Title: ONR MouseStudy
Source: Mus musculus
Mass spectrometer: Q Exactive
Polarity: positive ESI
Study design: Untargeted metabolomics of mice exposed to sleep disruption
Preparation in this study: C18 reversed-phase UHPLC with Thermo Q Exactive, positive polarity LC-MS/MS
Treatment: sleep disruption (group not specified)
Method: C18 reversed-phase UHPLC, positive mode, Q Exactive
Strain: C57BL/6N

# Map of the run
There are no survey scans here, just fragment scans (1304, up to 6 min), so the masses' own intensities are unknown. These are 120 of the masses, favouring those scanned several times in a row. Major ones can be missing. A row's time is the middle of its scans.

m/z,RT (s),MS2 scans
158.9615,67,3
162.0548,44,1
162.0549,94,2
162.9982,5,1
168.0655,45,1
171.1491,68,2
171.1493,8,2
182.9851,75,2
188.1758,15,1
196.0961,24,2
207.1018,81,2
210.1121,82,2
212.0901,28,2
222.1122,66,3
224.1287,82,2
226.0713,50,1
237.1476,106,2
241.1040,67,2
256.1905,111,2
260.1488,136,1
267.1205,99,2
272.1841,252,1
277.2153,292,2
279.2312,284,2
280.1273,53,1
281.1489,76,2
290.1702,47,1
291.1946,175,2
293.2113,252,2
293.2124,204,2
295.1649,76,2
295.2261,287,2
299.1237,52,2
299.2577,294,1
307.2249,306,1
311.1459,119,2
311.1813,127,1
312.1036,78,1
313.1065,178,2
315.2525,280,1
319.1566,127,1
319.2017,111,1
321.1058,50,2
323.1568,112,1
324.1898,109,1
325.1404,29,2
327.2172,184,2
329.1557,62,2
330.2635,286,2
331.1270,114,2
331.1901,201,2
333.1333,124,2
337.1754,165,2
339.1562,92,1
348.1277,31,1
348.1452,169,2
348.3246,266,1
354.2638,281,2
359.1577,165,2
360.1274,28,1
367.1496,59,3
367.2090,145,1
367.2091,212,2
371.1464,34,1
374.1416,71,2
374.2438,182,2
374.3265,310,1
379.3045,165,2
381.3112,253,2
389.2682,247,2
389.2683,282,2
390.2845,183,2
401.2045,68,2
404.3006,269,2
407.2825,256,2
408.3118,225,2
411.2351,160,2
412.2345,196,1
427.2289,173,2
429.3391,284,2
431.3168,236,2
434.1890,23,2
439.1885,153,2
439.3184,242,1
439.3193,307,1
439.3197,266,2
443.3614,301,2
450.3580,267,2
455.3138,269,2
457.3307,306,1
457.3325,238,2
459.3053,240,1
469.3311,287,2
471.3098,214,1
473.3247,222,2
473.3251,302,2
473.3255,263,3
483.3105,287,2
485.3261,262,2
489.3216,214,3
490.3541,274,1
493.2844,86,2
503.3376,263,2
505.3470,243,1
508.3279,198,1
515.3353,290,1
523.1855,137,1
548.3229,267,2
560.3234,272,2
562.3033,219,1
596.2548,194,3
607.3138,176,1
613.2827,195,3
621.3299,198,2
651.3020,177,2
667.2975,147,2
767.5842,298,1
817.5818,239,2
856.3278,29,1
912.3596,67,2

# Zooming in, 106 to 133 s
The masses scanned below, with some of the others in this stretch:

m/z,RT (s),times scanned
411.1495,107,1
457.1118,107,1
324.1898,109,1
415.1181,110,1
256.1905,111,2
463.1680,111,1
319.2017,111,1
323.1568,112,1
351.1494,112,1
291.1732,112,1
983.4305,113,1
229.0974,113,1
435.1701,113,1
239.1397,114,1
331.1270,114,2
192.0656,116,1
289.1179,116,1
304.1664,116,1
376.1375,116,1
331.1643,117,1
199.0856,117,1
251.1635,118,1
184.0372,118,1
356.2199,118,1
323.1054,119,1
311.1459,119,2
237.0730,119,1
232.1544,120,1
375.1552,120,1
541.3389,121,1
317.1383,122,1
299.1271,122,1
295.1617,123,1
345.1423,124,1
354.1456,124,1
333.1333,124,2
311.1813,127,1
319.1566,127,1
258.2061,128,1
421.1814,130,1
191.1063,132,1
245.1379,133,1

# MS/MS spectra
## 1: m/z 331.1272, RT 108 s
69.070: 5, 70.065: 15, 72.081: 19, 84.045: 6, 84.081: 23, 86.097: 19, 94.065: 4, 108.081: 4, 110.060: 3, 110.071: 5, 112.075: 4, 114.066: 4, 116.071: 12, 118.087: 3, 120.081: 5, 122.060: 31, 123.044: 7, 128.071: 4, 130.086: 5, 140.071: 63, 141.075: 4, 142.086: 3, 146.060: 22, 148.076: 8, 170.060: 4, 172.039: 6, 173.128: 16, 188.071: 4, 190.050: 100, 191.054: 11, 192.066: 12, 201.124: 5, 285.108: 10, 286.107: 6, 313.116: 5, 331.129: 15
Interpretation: Best ion formula, uncertain: C17H19N2O5+.
Assigned peaks: 69.070 C5H9+; 70.065 C4H8N+; 72.081 C4H10N+; 84.045 C4H6NO+; 84.081 C5H10N+; 86.097 C5H12N+; 94.065 C6H8N+; 112.075 C6H10NO+; 116.071 C5H10NO2+; 120.081 C8H10N+; 122.060 C7H8NO+; 123.044 C7H7O2+; 128.071 C6H10NO2+; 130.086 C6H12NO2+; 140.071 C7H10NO2+; 146.060 C9H8NO+; 148.076 C9H10NO+; 170.060 C11H8NO+; 172.039 C10H6NO2+; 190.050 C10H8NO3+; 192.066 C10H10NO3+; 286.107 C16H16NO4+ (CH3NO lost); 331.129 C17H19N2O5+ precursor

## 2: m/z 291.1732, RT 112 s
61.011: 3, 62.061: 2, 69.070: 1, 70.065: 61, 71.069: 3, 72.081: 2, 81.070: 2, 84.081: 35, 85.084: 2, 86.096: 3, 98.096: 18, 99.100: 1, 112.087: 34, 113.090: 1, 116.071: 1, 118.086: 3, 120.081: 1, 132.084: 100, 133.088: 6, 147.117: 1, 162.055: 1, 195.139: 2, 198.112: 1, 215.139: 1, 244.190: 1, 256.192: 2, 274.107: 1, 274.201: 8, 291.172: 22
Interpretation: C13H27N2O3S+; most likely C13H26N2O3S as [M+H]+. No structure assigned. Likely class: Carboxylic acids and derivatives.
Assigned peaks: 70.065 C4H8N+; 84.081 C5H10N+; 98.096 C6H12N+; 132.084 C6H14NS+; 291.172 C13H27N2O3S+ precursor

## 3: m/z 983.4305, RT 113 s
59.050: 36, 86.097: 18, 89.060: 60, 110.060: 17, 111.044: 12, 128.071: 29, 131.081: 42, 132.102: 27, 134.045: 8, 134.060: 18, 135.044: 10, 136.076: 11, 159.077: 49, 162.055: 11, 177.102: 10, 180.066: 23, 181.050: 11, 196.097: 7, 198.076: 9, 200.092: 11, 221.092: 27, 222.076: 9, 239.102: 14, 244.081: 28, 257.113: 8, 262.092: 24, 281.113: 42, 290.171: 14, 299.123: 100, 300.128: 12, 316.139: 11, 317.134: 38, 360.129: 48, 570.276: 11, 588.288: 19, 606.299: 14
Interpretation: Small ions: 131.081 C5H11N2O2+, 89.060 C4H9O2+, 86.097 C5H12N+, 59.050 C3H7O+. Often a marker: 89.060 (polyethylene glycol unit), 86.097 (leucine or isoleucine immonium); isomers are possible.

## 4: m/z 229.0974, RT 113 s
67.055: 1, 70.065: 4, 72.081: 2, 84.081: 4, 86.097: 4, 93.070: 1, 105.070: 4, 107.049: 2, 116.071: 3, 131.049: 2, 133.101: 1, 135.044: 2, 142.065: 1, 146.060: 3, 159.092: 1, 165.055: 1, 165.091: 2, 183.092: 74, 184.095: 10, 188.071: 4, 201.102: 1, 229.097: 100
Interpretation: Best ion formula, uncertain: C13H13N2O2+.
Possible structures for C13H12N2O2 [M+H]+ (probability): CC1=NC(C(=O)O)Cc2c1[nH]c1ccccc21: 0.32; none of these: 0.68
Assigned peaks: 70.065 C4H8N+; 105.070 C8H9+; 183.092 C12H11N2+ (CH2O2 lost); 188.071 C11H10NO2+ (C2H3N lost); 229.097 C13H13N2O2+ precursor

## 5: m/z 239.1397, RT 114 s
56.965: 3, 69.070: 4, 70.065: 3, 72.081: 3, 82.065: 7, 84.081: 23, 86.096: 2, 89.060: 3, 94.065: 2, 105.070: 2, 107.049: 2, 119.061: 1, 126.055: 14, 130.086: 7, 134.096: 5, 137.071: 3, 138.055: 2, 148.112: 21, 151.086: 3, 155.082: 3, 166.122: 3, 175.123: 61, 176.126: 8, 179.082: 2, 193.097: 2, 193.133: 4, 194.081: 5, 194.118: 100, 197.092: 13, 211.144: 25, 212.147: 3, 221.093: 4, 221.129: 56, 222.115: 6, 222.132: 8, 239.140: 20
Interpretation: C12H19N2O3+; most likely C12H18N2O3 as [M+H]+. No structure assigned.
Assigned peaks: 82.065 C5H8N+; 84.081 C5H10N+; 126.055 C6H8NO2+; 130.086 C6H12NO2+; 134.096 C9H12N+; 148.112 C10H14N+ (C2H5NO3 lost); 175.123 C11H15N2+ (CH2O2 + H2O lost); 193.133 C11H17N2O+ (CH2O2 lost); 194.081 C10H12NO3+ (C2H7N lost); 194.118 C11H16NO2+ (CH3NO lost); 197.092 C9H13N2O3+ (C3H6 lost); 211.144 C11H19N2O2+ (CO lost); 221.129 C12H17N2O2+ (H2O lost); 239.140 C12H19N2O3+ precursor

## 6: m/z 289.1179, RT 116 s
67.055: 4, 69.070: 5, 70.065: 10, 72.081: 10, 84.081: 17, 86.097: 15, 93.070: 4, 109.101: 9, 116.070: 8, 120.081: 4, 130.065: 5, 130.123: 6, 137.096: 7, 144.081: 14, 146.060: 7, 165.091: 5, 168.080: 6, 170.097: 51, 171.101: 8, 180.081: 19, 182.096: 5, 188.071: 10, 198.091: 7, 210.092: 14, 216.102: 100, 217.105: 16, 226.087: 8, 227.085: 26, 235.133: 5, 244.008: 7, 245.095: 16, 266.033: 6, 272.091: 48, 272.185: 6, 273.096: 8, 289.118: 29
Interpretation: C15H17N2O4+; most likely C15H16N2O4 as [M+H]+. No structure assigned.
Possible structures for C15H16N2O4 [M+H]+ (probability): O=C(O)CCC1NC(C(=O)O)Cc2c1[nH]c1ccccc21: 0.41; O=C(O)CCC1(C(=O)O)NCCc2c1[nH]c1ccccc21: 0.04; none of these: 0.55
Assigned peaks: 67.055 C5H7+; 69.070 C5H9+; 70.065 C4H8N+; 72.081 C4H10N+; 84.081 C5H10N+; 86.097 C5H12N+; 93.070 C7H9+; 109.101 C8H13+; 116.070 C5H10NO2+; 120.081 C8H10N+; 130.065 C9H8N+; 137.096 C9H13O+; 144.081 C10H10N+; 146.060 C9H8NO+; 165.091 C10H13O2+; 168.080 C12H10N+; 170.097 C12H12N+; 180.081 C13H10N+; 182.096 C13H12N+; 188.071 C11H10NO2+; 198.091 C13H12NO+ (C2H5NO3 lost); 210.092 C14H12NO+ (CH5NO3 lost); 216.102 C13H14NO2+ (C2H3NO2 lost); 226.087 C14H12NO2+ (CH5NO2 lost); 272.091 C15H14NO4+ (NH3 lost); 289.118 C15H17N2O4+ precursor

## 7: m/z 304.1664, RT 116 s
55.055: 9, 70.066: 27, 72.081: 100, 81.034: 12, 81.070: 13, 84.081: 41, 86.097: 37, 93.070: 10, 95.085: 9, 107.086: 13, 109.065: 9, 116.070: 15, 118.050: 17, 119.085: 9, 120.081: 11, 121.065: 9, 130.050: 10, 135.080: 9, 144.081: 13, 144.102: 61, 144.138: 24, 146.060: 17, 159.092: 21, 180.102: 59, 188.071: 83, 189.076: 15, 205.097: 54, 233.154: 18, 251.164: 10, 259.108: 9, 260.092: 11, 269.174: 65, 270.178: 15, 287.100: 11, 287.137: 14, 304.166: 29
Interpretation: [M+H]+ of C16H21N3O3; probably Val-trp, CC(C)C(N)C(=O)NC(Cc1c[nH]c2ccccc12)C(=O)O or a near isomer. Likely class: Carboxylic acids and derivatives.
Assigned peaks: 55.055 C4H7+; 70.066 C4H8N+; 72.081 C4H10N+; 81.034 C5H5O+; 81.070 C6H9+; 84.081 C5H10N+; 86.097 C5H12N+; 93.070 C7H9+; 95.085 C7H11+; 107.086 C8H11+; 109.065 C7H9O+; 116.070 C5H10NO2+; 118.050 C4H8NO3+; 119.085 C9H11+; 120.081 C8H10N+; 121.065 C8H9O+; 130.050 C5H8NO3+; 135.080 C9H11O+; 144.081 C10H10N+; 144.102 C7H14NO2+; 144.138 C8H18NO+; 146.060 C9H8NO+; 159.092 C10H11N2+; 180.102 C10H14NO2+; 188.071 C11H10NO2+; 205.097 C11H13N2O2+ (C5H9NO lost); 233.154 C15H21O2+ (CHN3O lost); 251.164 C13H21N3O2+•; 259.108 C14H15N2O3+ (C2H7N lost); 287.137 C16H19N2O3+ (NH3 lost); 304.166 C16H22N3O3+ precursor

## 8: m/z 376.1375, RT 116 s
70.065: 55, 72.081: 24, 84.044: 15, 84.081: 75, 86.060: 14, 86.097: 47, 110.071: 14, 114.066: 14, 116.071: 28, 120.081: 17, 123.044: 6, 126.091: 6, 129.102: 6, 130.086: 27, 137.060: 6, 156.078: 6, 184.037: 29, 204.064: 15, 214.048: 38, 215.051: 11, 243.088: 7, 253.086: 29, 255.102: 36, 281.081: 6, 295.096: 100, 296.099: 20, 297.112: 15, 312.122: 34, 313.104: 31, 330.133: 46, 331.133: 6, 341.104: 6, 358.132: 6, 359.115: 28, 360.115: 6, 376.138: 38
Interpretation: Composition C19H22NO7+; not identified further.
Assigned peaks: 70.065 C4H8N+; 72.081 C4H10N+; 84.044 C4H6NO+; 84.081 C5H10N+; 86.060 C4H8NO+; 86.097 C5H12N+; 116.071 C5H10NO2+; 120.081 C8H10N+; 123.044 C7H7O2+; 126.091 C7H12NO+; 130.086 C6H12NO2+; 137.060 C8H9O2+; 184.037 C8H8O5+•; 214.048 C9H10O6+•; 243.088 C11H15O6+; 253.086 C16H13O3+; 255.102 C16H15O3+; 281.081 C17H13O4+; 295.096 C18H15O4+; 297.112 C18H17O4+ (CH5NO3 lost); 312.122 C18H18NO4+ (CH2O2 + H2O lost); 330.133 C18H20NO5+ (CH2O2 lost); 341.104 C19H17O6+ (H2O + NH3 lost); 359.115 C19H19O7+ (NH3 lost); 376.138 C19H22NO7+ precursor

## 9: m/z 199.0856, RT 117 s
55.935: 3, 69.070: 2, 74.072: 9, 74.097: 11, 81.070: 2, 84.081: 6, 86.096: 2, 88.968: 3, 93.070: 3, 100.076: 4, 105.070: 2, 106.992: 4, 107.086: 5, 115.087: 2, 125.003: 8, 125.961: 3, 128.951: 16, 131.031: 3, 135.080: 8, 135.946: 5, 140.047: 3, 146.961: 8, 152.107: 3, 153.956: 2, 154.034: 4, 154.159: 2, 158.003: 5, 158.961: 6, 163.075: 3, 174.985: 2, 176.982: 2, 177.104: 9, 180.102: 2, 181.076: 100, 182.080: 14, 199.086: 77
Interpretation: C12H11N2O+; most likely C12H10N2O as [M+H]+. No structure assigned.
Assigned peaks: 181.076 C12H9N2+ (H2O lost); 199.086 C12H11N2O+ precursor

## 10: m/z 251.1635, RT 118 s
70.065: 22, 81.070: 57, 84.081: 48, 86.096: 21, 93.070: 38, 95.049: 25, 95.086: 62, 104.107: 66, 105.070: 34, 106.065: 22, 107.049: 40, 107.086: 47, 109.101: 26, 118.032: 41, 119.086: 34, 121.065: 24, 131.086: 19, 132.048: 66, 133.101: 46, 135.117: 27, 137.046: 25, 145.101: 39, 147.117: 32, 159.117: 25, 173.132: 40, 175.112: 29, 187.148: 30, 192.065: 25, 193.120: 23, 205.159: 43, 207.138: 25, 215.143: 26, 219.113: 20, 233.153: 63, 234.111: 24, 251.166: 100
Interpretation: Neutral losses: H2O to 233.153, 2 H2O to 215.143, CH2O2 to 205.159, CH2O2 + H2O to 187.148. Small ions: 173.132 C13H17+, 159.117 C12H15+, 147.117 C11H15+, 145.101 C11H13+, 135.117 C10H15+, 131.086 C10H11+, 119.086 C9H11+, 109.101 C8H13+, 107.086 C8H11+, 105.070 C8H9+, 104.107 C5H14NO+, 95.086 C7H11+, 93.070 C7H9+, 86.096 C5H12N+, 84.081 C5H10N+, 81.070 C6H9+, 70.065 C4H8N+. Often a marker: 104.107 (choline), 86.096 (leucine or isoleucine immonium), 84.081 (lysine or pipecolate immonium); isomers are possible.

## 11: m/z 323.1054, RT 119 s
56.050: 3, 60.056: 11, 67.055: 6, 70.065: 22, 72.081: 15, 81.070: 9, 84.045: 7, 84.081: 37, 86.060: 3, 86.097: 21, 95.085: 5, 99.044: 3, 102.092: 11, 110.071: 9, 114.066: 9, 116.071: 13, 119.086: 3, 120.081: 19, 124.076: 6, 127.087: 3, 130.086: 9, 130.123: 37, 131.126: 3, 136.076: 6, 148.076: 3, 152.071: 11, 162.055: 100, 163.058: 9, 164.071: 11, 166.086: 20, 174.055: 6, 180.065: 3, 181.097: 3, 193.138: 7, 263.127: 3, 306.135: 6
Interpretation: The ion at 162.055 would be the monomer if this is a proton-bound dimer. Ranked ion formulas (unconfirmed): C15H19N2O4S+ 0.54. Top candidate: [M+H]+ of C15H18N2O4S. Assuming C15H19N2O4S+: fragments: 174.055 C10H8NO2+, 166.086 C9H12NO2+, 164.071 C9H10NO2+, 162.055 C9H8NO2+, 152.071 C8H10NO2+, 136.076 C8H10NO+, 130.086 C6H12NO2+, 124.076 C7H10NO+, 120.081 C8H10N+, 116.071 C5H10NO2+, 102.092 C5H12NO+, 95.085 C7H11+, 86.097 C5H12N+, 84.081 C5H10N+, 84.045 C4H6NO+, 81.070 C6H9+, 72.081 C4H10N+, 70.065 C4H8N+, 67.055 C5H7+.

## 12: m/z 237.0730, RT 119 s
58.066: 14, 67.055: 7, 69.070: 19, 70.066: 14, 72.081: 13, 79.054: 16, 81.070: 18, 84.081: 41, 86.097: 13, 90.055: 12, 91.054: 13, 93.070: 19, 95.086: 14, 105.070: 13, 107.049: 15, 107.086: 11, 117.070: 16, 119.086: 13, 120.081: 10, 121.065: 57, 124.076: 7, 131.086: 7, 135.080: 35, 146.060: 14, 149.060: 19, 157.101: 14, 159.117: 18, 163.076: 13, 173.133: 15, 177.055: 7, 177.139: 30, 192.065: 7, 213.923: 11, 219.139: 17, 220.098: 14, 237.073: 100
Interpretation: Small ions: 107.086 C8H11+, 105.070 C8H9+, 95.086 C7H11+, 93.070 C7H9+, 91.054 C7H7+, 90.055 C3H8NO2+, 86.097 C5H12N+, 84.081 C5H10N+, 81.070 C6H9+, 79.054 C6H7+, 69.070 C5H9+, 67.055 C5H7+. Often a marker: 91.054 (benzyl or tropylium), 86.097 (leucine or isoleucine immonium), 84.081 (lysine or pipecolate immonium); isomers are possible.

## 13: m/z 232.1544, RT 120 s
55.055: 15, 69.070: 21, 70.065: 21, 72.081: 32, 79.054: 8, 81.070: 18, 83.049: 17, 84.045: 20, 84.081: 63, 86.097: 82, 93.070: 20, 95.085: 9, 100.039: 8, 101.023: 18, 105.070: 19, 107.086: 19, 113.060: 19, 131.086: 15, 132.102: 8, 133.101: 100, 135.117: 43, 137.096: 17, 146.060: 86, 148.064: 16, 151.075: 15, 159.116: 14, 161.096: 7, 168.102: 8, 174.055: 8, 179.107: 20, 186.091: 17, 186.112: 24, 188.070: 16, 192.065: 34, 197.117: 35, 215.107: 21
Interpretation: Composition C11H22NO4+; not identified further.
Assigned peaks: 55.055 C4H7+; 69.070 C5H9+; 79.054 C6H7+; 81.070 C6H9+; 83.049 C5H7O+; 93.070 C7H9+; 95.085 C7H11+; 101.023 C4H5O3+; 105.070 C8H9+; 107.086 C8H11+; 113.060 C6H9O2+; 131.086 C10H11+; 135.117 C10H15+; 137.096 C9H13O+; 151.075 C9H11O2+; 161.096 C11H13O+; 168.102 C9H14NO2+; 179.107 C11H15O2+ (2 H2O + NH3 lost); 186.112 C9H16NO3+ (C2H6O lost); 197.117 C11H17O3+ (H2O + NH3 lost)

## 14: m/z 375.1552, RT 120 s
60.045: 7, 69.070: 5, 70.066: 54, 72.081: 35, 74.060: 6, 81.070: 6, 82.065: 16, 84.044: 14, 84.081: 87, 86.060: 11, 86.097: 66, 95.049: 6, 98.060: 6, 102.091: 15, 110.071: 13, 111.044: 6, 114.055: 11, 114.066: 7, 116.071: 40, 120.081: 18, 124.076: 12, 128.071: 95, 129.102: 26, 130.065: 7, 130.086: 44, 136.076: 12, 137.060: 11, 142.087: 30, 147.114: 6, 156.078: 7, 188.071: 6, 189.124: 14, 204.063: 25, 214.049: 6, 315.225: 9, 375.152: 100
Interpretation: Small ions: 142.087 C7H12NO2+, 130.065 C9H8N+, 120.081 C8H10N+, 116.071 C5H10NO2+, 114.055 C5H8NO2+, 86.097 C5H12N+, 86.060 C4H8NO+, 84.081 C5H10N+, 84.044 C4H6NO+, 82.065 C5H8N+, 81.070 C6H9+, 74.060 C3H8NO+, 72.081 C4H10N+, 70.066 C4H8N+, 69.070 C5H9+, 60.045 C2H6NO+. Often a marker: 120.081 (phenylalanine immonium), 86.097 (leucine or isoleucine immonium), 84.081 (lysine or pipecolate immonium); isomers are possible. Ranked ion formulas (unconfirmed): C19H23N2O6+ 0.44.

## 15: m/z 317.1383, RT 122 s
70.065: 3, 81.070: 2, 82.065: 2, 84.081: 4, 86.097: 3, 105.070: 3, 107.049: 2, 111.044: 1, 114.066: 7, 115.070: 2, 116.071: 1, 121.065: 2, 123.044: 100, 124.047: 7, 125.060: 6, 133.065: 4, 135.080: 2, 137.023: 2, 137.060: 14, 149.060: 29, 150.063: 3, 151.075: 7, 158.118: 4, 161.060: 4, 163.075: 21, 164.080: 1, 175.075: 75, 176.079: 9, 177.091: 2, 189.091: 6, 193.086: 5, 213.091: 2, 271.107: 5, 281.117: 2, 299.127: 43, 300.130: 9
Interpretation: Composition C18H21O5+; not identified further.
Assigned peaks: 123.044 C7H7O2+; 125.060 C7H9O2+; 133.065 C9H9O+; 137.060 C8H9O2+; 149.060 C9H9O2+; 151.075 C9H11O2+; 163.075 C10H11O2+; 175.075 C11H11O2+; 189.091 C12H13O2+; 193.086 C11H13O3+; 299.127 C18H19O4+ (H2O lost)

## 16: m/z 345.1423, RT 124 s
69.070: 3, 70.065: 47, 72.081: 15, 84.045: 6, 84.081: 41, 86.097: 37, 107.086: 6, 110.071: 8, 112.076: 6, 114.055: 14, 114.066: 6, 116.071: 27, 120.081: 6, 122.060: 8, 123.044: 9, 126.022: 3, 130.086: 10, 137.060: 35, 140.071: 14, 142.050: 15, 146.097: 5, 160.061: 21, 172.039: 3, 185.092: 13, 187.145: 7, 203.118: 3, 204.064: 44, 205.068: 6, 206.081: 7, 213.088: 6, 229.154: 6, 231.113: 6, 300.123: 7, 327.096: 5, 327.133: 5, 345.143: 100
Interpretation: Best ion formula, uncertain: C16H22N2NaO5+. This ion alone may not settle the call.
Assigned peaks: 69.070 C5H9+; 70.065 C4H8N+; 72.081 C4H10N+; 84.045 C4H6NO+; 84.081 C5H10N+; 86.097 C5H12N+; 107.086 C8H11+; 112.076 C6H10NO+; 114.055 C5H8NO2+; 116.071 C5H10NO2+; 120.081 C8H10N+; 122.060 C7H8NO+; 123.044 C7H7O2+; 130.086 C6H12NO2+; 137.060 C8H9O2+; 140.071 C7H10NO2+; 142.050 C6H8NO3+; 146.097 C10H12N+; 160.061 C6H10NO4+; 172.039 C10H6NO2+; 185.092 C8H13N2O3+; 203.118 C12H15N2O+; 206.081 C11H12NO3+; 231.113 C13H15N2O2+; 300.123 C15H19NNaO4+ (CH3NO lost); 327.133 C16H20N2NaO4+ (H2O lost); 345.143 C16H22N2NaO5+ precursor

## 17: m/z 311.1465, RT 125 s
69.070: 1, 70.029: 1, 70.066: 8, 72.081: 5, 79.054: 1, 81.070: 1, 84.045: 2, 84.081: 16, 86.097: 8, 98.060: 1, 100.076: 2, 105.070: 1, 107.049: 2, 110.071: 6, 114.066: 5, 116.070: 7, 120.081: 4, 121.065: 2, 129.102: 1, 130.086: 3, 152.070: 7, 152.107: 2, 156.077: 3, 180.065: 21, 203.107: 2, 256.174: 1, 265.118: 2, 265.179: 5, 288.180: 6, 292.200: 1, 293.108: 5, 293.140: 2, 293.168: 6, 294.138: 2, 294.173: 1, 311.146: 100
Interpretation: Best ion formula, uncertain: C12H19N6O4+. The call may need more than this one scan.
Assigned peaks: 69.070 C5H9+; 70.029 C3H4NO+; 70.066 C4H8N+; 72.081 C4H10N+; 79.054 C6H7+; 81.070 C6H9+; 84.045 C4H6NO+; 84.081 C5H10N+; 86.097 C5H12N+; 98.060 C5H8NO+; 100.076 C5H10NO+; 105.070 C8H9+; 107.049 C7H7O+; 110.071 C5H8N3+; 114.066 C4H8N3O+; 116.070 C5H10NO2+; 120.081 C8H10N+; 121.065 C8H9O+; 129.102 C6H13N2O+; 130.086 C6H12NO2+; 152.070 C8H10NO2+; 152.107 C9H14NO+; 156.077 C6H10N3O2+; 180.065 C9H10NO3+; 311.146 C12H19N6O4+ precursor

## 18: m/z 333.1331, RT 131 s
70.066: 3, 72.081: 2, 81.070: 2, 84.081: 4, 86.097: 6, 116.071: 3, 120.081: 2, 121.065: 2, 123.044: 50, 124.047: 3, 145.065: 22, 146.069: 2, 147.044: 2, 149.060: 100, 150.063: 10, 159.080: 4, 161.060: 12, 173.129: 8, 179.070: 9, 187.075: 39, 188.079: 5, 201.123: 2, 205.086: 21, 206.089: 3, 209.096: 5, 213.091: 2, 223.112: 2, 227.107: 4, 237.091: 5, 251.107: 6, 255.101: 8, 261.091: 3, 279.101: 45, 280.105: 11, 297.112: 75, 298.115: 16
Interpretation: Composition C18H21O6+; not identified further.
Assigned peaks: 123.044 C7H7O2+; 145.065 C10H9O+; 149.060 C9H9O2+; 161.060 C10H9O2+; 179.070 C10H11O3+; 187.075 C12H11O2+; 205.086 C12H13O3+; 209.096 C15H13O+; 227.107 C15H15O2+; 237.091 C16H13O2+; 251.107 C17H15O2+; 255.101 C16H15O3+ (C2H6O3 lost); 279.101 C18H15O3+ (3 H2O lost); 297.112 C18H17O4+ (2 H2O lost)

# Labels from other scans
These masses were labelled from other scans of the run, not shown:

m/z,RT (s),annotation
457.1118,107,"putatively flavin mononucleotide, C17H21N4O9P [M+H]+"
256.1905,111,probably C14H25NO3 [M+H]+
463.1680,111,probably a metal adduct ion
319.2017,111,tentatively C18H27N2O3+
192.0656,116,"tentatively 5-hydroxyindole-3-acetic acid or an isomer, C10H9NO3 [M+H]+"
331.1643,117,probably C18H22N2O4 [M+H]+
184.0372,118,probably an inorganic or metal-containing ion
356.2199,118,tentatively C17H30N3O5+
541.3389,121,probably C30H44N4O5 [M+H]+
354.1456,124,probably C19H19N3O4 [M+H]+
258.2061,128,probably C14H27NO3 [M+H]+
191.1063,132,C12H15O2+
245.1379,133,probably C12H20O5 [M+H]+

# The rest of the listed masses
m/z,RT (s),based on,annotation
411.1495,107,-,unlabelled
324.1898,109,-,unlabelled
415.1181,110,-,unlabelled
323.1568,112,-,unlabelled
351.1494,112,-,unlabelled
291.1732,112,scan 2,probably C13H26N2O3S [M+H]+
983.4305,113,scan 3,unlabelled
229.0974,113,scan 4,tentatively C13H13N2O2+
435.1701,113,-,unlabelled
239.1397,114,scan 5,probably C12H18N2O3 [M+H]+
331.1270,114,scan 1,tentatively C17H19N2O5+
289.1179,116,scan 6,probably C15H16N2O4 [M+H]+
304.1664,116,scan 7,"likely Val-trp or an isomer, C16H21N3O3 [M+H]+"
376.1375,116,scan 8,C19H22NO7+
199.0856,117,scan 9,probably C12H10N2O [M+H]+
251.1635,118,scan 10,unlabelled
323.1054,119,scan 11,unlabelled
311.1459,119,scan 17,tentatively C12H19N6O4+
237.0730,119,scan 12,unlabelled
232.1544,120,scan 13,C11H22NO4+
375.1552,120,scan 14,unlabelled
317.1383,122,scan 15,C18H21O5+
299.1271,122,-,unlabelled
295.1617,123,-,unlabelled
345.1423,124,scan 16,tentatively C16H22N2NaO5+
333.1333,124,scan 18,C18H21O6+
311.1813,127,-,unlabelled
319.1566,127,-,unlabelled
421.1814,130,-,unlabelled